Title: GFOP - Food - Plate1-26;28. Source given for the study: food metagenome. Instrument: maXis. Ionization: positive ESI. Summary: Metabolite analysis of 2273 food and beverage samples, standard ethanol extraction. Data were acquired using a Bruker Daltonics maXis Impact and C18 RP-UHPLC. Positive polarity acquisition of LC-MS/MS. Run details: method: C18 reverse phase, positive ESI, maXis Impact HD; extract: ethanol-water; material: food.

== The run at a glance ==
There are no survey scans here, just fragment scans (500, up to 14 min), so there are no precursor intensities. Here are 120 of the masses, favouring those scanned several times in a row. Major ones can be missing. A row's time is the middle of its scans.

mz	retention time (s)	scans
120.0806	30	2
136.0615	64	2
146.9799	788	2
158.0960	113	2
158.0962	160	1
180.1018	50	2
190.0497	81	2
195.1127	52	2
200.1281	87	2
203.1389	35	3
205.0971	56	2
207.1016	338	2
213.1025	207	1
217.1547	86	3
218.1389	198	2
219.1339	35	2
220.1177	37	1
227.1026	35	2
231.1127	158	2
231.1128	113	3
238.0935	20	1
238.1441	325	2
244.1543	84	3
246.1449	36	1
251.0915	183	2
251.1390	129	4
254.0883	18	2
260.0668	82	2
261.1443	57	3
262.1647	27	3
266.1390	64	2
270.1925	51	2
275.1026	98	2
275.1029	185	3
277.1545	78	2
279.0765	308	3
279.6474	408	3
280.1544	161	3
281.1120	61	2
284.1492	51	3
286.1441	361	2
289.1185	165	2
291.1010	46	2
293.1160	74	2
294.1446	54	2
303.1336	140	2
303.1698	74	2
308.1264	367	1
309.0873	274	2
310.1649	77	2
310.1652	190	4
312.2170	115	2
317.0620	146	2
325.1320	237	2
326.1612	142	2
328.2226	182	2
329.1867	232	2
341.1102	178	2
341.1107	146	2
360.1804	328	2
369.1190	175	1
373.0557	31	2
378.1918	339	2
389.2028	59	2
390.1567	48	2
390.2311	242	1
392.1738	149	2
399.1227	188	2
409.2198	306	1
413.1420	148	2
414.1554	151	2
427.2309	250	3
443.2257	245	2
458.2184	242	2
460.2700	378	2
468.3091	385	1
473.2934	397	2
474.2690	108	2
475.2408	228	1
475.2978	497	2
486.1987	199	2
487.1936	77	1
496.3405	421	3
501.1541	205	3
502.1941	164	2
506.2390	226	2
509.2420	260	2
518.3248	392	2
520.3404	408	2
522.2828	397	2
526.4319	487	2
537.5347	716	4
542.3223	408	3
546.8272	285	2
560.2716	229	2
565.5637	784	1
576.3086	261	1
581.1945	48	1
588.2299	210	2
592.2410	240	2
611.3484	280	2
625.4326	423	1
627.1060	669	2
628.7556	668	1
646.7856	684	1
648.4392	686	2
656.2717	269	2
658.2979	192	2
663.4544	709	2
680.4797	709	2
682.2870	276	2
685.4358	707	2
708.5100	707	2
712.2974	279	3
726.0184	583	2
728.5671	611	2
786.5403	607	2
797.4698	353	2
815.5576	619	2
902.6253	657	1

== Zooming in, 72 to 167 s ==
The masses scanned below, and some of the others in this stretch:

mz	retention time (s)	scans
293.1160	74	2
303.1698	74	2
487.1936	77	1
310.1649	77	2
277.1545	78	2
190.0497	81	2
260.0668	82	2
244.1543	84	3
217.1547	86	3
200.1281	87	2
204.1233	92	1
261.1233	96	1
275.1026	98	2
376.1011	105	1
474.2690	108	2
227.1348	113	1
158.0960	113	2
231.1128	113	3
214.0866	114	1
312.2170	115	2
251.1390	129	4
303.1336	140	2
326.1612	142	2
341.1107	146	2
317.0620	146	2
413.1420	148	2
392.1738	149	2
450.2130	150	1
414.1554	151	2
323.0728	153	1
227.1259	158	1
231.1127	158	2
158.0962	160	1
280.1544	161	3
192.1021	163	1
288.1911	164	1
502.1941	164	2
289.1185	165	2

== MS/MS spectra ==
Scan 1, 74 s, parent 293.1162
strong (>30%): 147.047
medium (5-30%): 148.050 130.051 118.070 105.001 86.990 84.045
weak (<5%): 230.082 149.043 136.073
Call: Likely CCCSCC(NC(=O)CCC(N)C(=O)O)C(=O)O (C11H20N2O5S, [M+H]+). Likely class: Carboxylic acids and derivatives.
Peak formulas, by exact mass: 84.045 C4H6NO+; 86.990 C3H3OS+; 105.001 C3H5O2S+; 130.051 C5H8NO3+; 147.047 C6H11O2S+
Chance of each structure for C11H20N2O5S [M+H]+: CCCSCC(NC(=O)CCC(N)C(=O)O)C(=O)O: 0.74; not listed: 0.26

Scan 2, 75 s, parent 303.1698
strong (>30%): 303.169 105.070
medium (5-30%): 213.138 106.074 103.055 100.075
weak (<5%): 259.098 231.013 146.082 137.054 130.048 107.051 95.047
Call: Tentative composition C17H23N2O3+.
Peak formulas, by exact mass: 100.075 C5H10NO+; 103.055 C8H7+; 105.070 C8H9+; 146.082 C6H12NO3+; 213.138 C14H17N2+ (loss of C3H6O3); 303.169 C17H23N2O3+ (precursor)

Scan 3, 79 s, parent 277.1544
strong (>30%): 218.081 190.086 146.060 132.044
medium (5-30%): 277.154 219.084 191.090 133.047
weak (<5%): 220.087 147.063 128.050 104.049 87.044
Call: Tentative composition C15H21N2O3+.
Peak formulas, by exact mass: 132.044 C8H6NO+; 146.060 C9H8NO+; 190.086 C11H12NO2+ (loss of C4H9NO); 218.081 C12H12NO3+ (loss of C3H9N); 277.154 C15H21N2O3+ (precursor)
Chance of each structure for C15H21N2O3 [M]+: C[N+](C)(C)CCOC(=O)CC1C(=O)Nc2ccccc21 (in silico): 0.13; not listed: 0.87

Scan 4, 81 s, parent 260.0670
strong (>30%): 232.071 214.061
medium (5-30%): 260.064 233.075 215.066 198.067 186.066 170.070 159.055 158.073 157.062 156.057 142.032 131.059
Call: C12H10N3O4+; most likely C12H9N3O4 as [M+H]+. No structure assigned.
Peak formulas, by exact mass: 131.059 C8H7N2+; 156.057 C11H8O+•; 159.055 C9H7N2O+; 186.066 C10H8N3O+ (loss of C2H2O3); 198.067 C11H8N3O+ (loss of CH2O3); 214.061 C11H8N3O2+ (loss of CH2O2); 232.071 C11H10N3O3+ (loss of CO); 260.064 C12H10N3O4+ (precursor)

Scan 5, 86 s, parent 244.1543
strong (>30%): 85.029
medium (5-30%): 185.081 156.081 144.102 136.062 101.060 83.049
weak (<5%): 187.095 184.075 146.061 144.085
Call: Fragments are those of a acylcarnitine. Mass fits CAR 5:1, C12H21NO4, as [M+H]+.
Peak formulas, by exact mass: 83.049 C5H7O+; 85.029 C4H5O2+; 101.060 C5H9O2+; 144.102 C7H14NO2+; 156.081 C11H10N+; 185.081 C9H13O4+ (loss of C3H9N); 187.095 C9H15O4+ (loss of C3H7N)

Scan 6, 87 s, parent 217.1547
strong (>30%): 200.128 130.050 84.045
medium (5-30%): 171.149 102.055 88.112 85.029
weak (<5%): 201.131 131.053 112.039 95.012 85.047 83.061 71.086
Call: C10H21N2O3+; most likely C10H20N2O3 as [M+H]+. No structure assigned. Likely class: Carboxylic acids and derivatives.
Peak formulas, by exact mass: 84.045 C4H6NO+; 85.029 C4H5O2+; 88.112 C5H14N+; 102.055 C4H8NO2+; 130.050 C5H8NO3+ (loss of C5H13N); 171.149 C9H19N2O+ (loss of CH2O2); 200.128 C10H18NO3+ (loss of NH3)
Chance of each structure for C10H20N2O3 [M+H]+: 2-amino-5-oxo-5-(pentylamino)pentanoic acid, CCCCCNC(=O)CCC(N)C(=O)O: 0.17; CC(C)CCNC(=O)CCC(N)C(=O)O (in silico): 0.08; 2-amino-5-(2-methylbutylamino)-5-oxopentanoic acid, CCC(C)CNC(=O)CCC(N)C(=O)O (in silico): 0.05; not listed: 0.70

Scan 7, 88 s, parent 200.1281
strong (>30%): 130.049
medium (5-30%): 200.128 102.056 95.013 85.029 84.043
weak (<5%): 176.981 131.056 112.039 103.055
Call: Elutes with scan 6, and together they fit one molecule, C10H20N2O3, as [M+H]+ there and [M+H-NH3]+ here. That would make the ion C10H18NO3+.
Peak formulas, by exact mass: 85.029 C4H5O2+; 95.013 C5H3O2+; 102.056 C4H8NO2+ (loss of C6H10O); 130.049 C5H8NO3+ (loss of C5H10); 200.128 C10H18NO3+ (precursor)

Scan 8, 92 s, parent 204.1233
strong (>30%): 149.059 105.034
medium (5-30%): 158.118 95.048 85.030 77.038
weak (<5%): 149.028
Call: The ion is C9H18NO4+.
Peak formulas, by exact mass: 77.038 C6H5+; 95.048 C6H7O+; 105.034 C7H5O+; 158.118 C8H16NO2+ (loss of CH2O2)

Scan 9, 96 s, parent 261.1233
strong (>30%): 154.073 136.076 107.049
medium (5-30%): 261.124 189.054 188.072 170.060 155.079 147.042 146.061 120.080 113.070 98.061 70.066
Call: Tentative: cyclo(tyrosyl-prolyl) (C14H16N2O3, [M+H]+), c1cc(CC2N=C(O)C3CCCN3C2=O)ccc1O, or a close isomer. Belongs to Organic acids and derivatives / Carboxylic acids and derivatives.
Peak formulas, by exact mass: 98.061 C5H8NO+; 107.049 C7H7O+; 113.070 C5H9N2O+; 136.076 C8H10NO+; 154.073 C7H10N2O2+•; 261.124 C14H17N2O3+ (precursor)

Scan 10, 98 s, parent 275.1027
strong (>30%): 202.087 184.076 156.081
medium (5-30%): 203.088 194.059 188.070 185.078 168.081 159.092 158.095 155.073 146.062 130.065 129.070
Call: Tentative formulas, best first: C14H15N2O4+ 0.83. If right, neutral C14H14N2O4, [M+H]+. If C14H15N2O4+: fragments: 202.087 C12H12NO2+, 194.059 C13H8NO+, 188.070 C11H10NO2+, 184.076 C12H10NO+, 168.081 C12H10N+, 159.092 C10H11N2+, 156.081 C11H10N+, 130.065 C9H8N+, 129.070 C10H9+.

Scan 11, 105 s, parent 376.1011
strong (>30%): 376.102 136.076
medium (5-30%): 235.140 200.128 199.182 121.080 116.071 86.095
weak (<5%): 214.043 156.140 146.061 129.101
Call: Low-mass fragments fit 136.076 C8H10NO+, 116.071 C5H10NO2+. Commonly read as 136.076 (tyrosine immonium), though other structures fit.

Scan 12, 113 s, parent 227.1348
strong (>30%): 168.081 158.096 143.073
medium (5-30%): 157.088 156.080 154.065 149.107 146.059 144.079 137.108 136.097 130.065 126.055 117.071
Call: Low-mass fragments fit 137.108 C8H13N2+.

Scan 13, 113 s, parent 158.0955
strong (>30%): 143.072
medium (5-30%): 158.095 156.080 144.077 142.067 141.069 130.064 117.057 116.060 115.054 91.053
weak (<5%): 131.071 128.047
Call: Low-mass fragments fit 141.069 C11H9+, 130.064 C9H8N+, 115.054 C9H7+.

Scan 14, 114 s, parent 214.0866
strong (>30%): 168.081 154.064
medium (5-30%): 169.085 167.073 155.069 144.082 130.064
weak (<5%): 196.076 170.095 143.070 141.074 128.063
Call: C13H12NO2+; most likely C13H11NO2 as [M+H]+. No structure assigned.
Peak formulas, by exact mass: 130.064 C9H8N+ (loss of C4H4O2); 154.064 C11H8N+ (loss of C2H4O2); 167.073 C12H9N+•; 168.081 C12H10N+ (loss of CH2O2)
Chance of each structure for C13H11NO2 [M+H]+: 5-(1H-indol-3-yl)penta-2,4-dienoic acid, O=C(O)C=CC=Cc1c[nH]c2ccccc12: 0.05; 2-(3H-pyrrolo[1,2-a]indol-3-yl)acetic acid, O=C(O)CC1C=Cn2c1cc1ccccc12: 0.05; not listed: 0.90

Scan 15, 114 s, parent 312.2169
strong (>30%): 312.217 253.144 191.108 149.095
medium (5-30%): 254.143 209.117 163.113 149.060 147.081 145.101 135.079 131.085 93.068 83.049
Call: C17H30NO4+; most likely C17H30NO4 as [M]+. No structure assigned.
Peak formulas, by exact mass: 83.049 C5H7O+; 131.085 C10H11+; 145.101 C11H13+; 147.081 C10H11O+; 149.060 C9H9O2+; 149.095 C10H13O+; 209.117 C12H17O3+; 253.144 C14H21O4+ (loss of C3H9N); 312.217 C17H30NO4+ (precursor)
Chance of each structure for C17H30NO4 [M]+: C[N+](C)(C)CCOC(=O)CC1CCC(=O)C1CC=CCCO (in silico): 0.11; not listed: 0.89

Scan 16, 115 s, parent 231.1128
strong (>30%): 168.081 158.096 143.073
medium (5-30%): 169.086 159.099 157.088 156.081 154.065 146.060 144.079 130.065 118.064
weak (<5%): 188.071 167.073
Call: C13H14N2O2, seen as [M+H]+. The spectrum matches Tetrahydroharman-3-carboxylic acid, CC1NC(C(=O)O)Cc2c1[nH]c1ccccc21 (MSI level 2). Belongs to Alkaloids and derivatives > Harmala alkaloids.
Peak formulas, by exact mass: 118.064 C8H8N+; 130.065 C9H8N+ indolylmethyl (quinolinium); 143.073 C10H9N+•; 146.060 C9H8NO+ (loss of C4H7NO); 154.065 C11H8N+ (loss of C2H7NO2); 156.081 C11H10N+ (loss of C2H5NO2); 157.088 C11H11N+•; 158.096 C11H12N+ (loss of C2H3NO2); 168.081 C12H10N+ (loss of CH5NO2); 188.071 C11H10NO2+ (loss of C2H5N)

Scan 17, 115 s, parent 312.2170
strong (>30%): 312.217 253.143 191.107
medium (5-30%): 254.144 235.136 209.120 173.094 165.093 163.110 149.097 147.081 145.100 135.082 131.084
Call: Tentative formulas, best first: C17H30NO4+ 0.57. If C17H30NO4+: assigned product ions: 253.143 C14H21O4+, 147.081 C10H11O+, 145.100 C11H13+. Precursor loses C3H9N to 253.143.

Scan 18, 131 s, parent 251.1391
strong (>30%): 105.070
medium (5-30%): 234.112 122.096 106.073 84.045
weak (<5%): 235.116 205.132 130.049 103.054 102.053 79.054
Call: C13H19N2O3+; most likely C13H18N2O3 as [M+H]+. No structure assigned. Likely class: Carboxylic acids and derivatives.
Peak formulas, by exact mass: 84.045 C4H6NO+; 105.070 C8H9+; 122.096 C8H12N+; 234.112 C13H16NO3+ (loss of NH3)
Chance of each structure for C13H18N2O3 [M+H]+: 2-amino-5-oxo-5-(2-phenylethylamino)pentanoic acid, NC(CCC(=O)NCCc1ccccc1)C(=O)O (in silico): 0.23; not listed: 0.77

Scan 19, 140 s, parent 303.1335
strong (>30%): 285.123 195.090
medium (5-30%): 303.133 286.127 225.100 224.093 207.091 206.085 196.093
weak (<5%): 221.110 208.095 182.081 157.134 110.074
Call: The ion is C16H19N2O4+. A better scan would help confirm this.

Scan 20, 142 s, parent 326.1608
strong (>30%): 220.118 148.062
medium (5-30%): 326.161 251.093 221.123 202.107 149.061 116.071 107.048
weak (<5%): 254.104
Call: Tentative formulas, best first: C17H20N5O2+ 0.16. Low-mass fragments fit 148.062 C6H6N5+, 116.071 C5H10NO2+.

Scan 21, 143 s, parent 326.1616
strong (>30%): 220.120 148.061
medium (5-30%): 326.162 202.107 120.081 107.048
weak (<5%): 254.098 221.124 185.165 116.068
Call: Low-mass fragments fit 148.061 C5H10NO4+, 120.081 C8H10N+.

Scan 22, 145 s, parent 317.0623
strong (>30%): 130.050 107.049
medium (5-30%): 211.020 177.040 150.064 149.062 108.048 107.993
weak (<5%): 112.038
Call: Tentative formulas, best first: C11H13N2O9+ 0.24. Low-mass fragments fit 130.050 C5H8NO3+, 107.049 C7H7O+.

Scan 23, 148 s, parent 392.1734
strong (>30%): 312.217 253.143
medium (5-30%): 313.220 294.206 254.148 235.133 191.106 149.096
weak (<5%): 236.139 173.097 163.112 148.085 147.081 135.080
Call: Precursor loses SO3 to 312.217. Low-mass fragments fit 149.096 C10H13O+.

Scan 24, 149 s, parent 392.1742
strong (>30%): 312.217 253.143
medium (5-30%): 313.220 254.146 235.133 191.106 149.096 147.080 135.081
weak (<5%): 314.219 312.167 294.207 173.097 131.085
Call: Tentative formulas, best first: C17H30NO7S+ 0.26. Precursor loses SO3 to 312.217. Low-mass fragments fit 149.096 C10H13O+, 135.081 C9H11O+.

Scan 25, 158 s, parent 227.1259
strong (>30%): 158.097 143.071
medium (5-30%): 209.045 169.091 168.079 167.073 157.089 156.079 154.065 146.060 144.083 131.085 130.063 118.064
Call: Low-mass fragments fit 158.097 C11H12N+.

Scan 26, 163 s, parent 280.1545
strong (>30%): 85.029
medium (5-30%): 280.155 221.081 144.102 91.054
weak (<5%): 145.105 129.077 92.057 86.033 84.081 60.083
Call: Level 2: Phenylacetyl-carnitine | C15H22NO4 | [M]+ | C[N+](C)(C)CC(CC(=O)O)OC(=O)Cc1ccccc1.
Peak formulas, by exact mass: 85.029 C4H5O2+ acylcarnitine marker; 91.054 C7H7+ benzyl/tropylium; 144.102 C7H14NO2+; 221.081 C12H13O4+ (loss of C3H9N); 280.155 C15H22NO4+ (precursor)

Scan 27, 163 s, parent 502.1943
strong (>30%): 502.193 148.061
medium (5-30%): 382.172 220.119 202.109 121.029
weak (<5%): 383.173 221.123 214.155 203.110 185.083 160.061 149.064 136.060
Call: Tentative composition C23H28N5O8+.
Peak formulas, by exact mass: 121.029 C7H5O2+; 136.060 C4H10NO4+; 202.109 C10H12N5+; 220.119 C10H14N5O+; 382.172 C16H24N5O6+; 502.193 C23H28N5O8+ (precursor)

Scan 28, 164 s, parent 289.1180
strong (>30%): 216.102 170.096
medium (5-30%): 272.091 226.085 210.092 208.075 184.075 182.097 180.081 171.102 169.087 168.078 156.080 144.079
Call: C15H17N2O4+; most likely C15H16N2O4 as [M+H]+. No structure assigned.
Peak formulas, by exact mass: 156.080 C11H10N+; 168.078 C9H12O3+•; 170.096 C12H12N+; 180.081 C13H10N+; 182.097 C13H12N+; 208.075 C14H10NO+; 210.092 C14H12NO+ (loss of CH5NO3); 216.102 C13H14NO2+ (loss of C2H3NO2); 226.085 C14H12NO2+ (loss of CH5NO2); 272.091 C15H14NO4+ (loss of NH3)
Chance of each structure for C15H16N2O4 [M+H]+: O=C(O)CCC1NC(C(=O)O)Cc2c1[nH]c1ccccc21: 0.49; O=C(O)CCC1(C(=O)O)NCCc2c1[nH]c1ccccc21: 0.09; not listed: 0.42

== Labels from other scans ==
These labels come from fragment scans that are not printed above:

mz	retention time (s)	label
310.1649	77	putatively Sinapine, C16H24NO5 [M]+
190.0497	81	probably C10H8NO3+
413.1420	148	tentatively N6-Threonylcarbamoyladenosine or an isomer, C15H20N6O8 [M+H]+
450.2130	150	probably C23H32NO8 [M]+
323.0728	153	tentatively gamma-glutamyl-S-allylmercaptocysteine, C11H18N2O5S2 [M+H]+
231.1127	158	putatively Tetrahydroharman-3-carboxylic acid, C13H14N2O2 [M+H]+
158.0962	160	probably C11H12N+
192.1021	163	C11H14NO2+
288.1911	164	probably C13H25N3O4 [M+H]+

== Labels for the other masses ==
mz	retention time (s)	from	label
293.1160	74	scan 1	likely CCCSCC(NC(=O)CCC(N)C(=O)O)C(=O)O, C11H20N2O5S [M+H]+
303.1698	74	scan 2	tentatively C17H23N2O3+
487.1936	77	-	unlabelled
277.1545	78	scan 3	tentatively C15H21N2O3+
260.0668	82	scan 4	probably C12H9N3O4 [M+H]+
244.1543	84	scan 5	CAR 5:1, C12H21NO4 [M+H]+
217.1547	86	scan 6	probably C10H20N2O3 [M+H]+
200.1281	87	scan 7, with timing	probably [M+H-NH3]+ of the molecule that gives 217.1547 (C10H20N2O3)
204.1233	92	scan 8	C9H18NO4+
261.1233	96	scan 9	tentatively cyclo(tyrosyl-prolyl) or an isomer, C14H16N2O3 [M+H]+
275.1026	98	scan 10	unlabelled
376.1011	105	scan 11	unlabelled
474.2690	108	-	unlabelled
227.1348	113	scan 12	unlabelled
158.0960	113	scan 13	unlabelled
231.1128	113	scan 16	putatively Tetrahydroharman-3-carboxylic acid, C13H14N2O2 [M+H]+
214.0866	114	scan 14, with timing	probably [M+H-NH3]+ of the molecule that gives 231.1128 (putatively Tetrahydroharman-3-carboxylic acid)
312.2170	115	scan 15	probably C17H30NO4 [M]+
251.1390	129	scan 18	probably C13H18N2O3 [M+H]+
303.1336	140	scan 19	probably C16H19N2O4+
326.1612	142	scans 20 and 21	unlabelled
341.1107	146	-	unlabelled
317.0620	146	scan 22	unlabelled
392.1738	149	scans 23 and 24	unlabelled
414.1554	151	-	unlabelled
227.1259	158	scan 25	unlabelled
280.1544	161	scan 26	putatively Phenylacetyl-carnitine, C15H22NO4 [M]+
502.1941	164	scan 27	tentatively C23H28N5O8+
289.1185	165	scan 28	probably C15H16N2O4 [M+H]+

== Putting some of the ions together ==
- At 86 s, 2 masses probably come from one molecule, C10H20N2O3: 217.1547 [M+H]+ and 200.1281 [M+H-NH3]+.
- At 113 s, 2 masses probably come from one molecule, putatively Tetrahydroharman-3-carboxylic acid (C13H14N2O2): 231.1128 [M+H]+ and 214.0866 [M+H-NH3]+.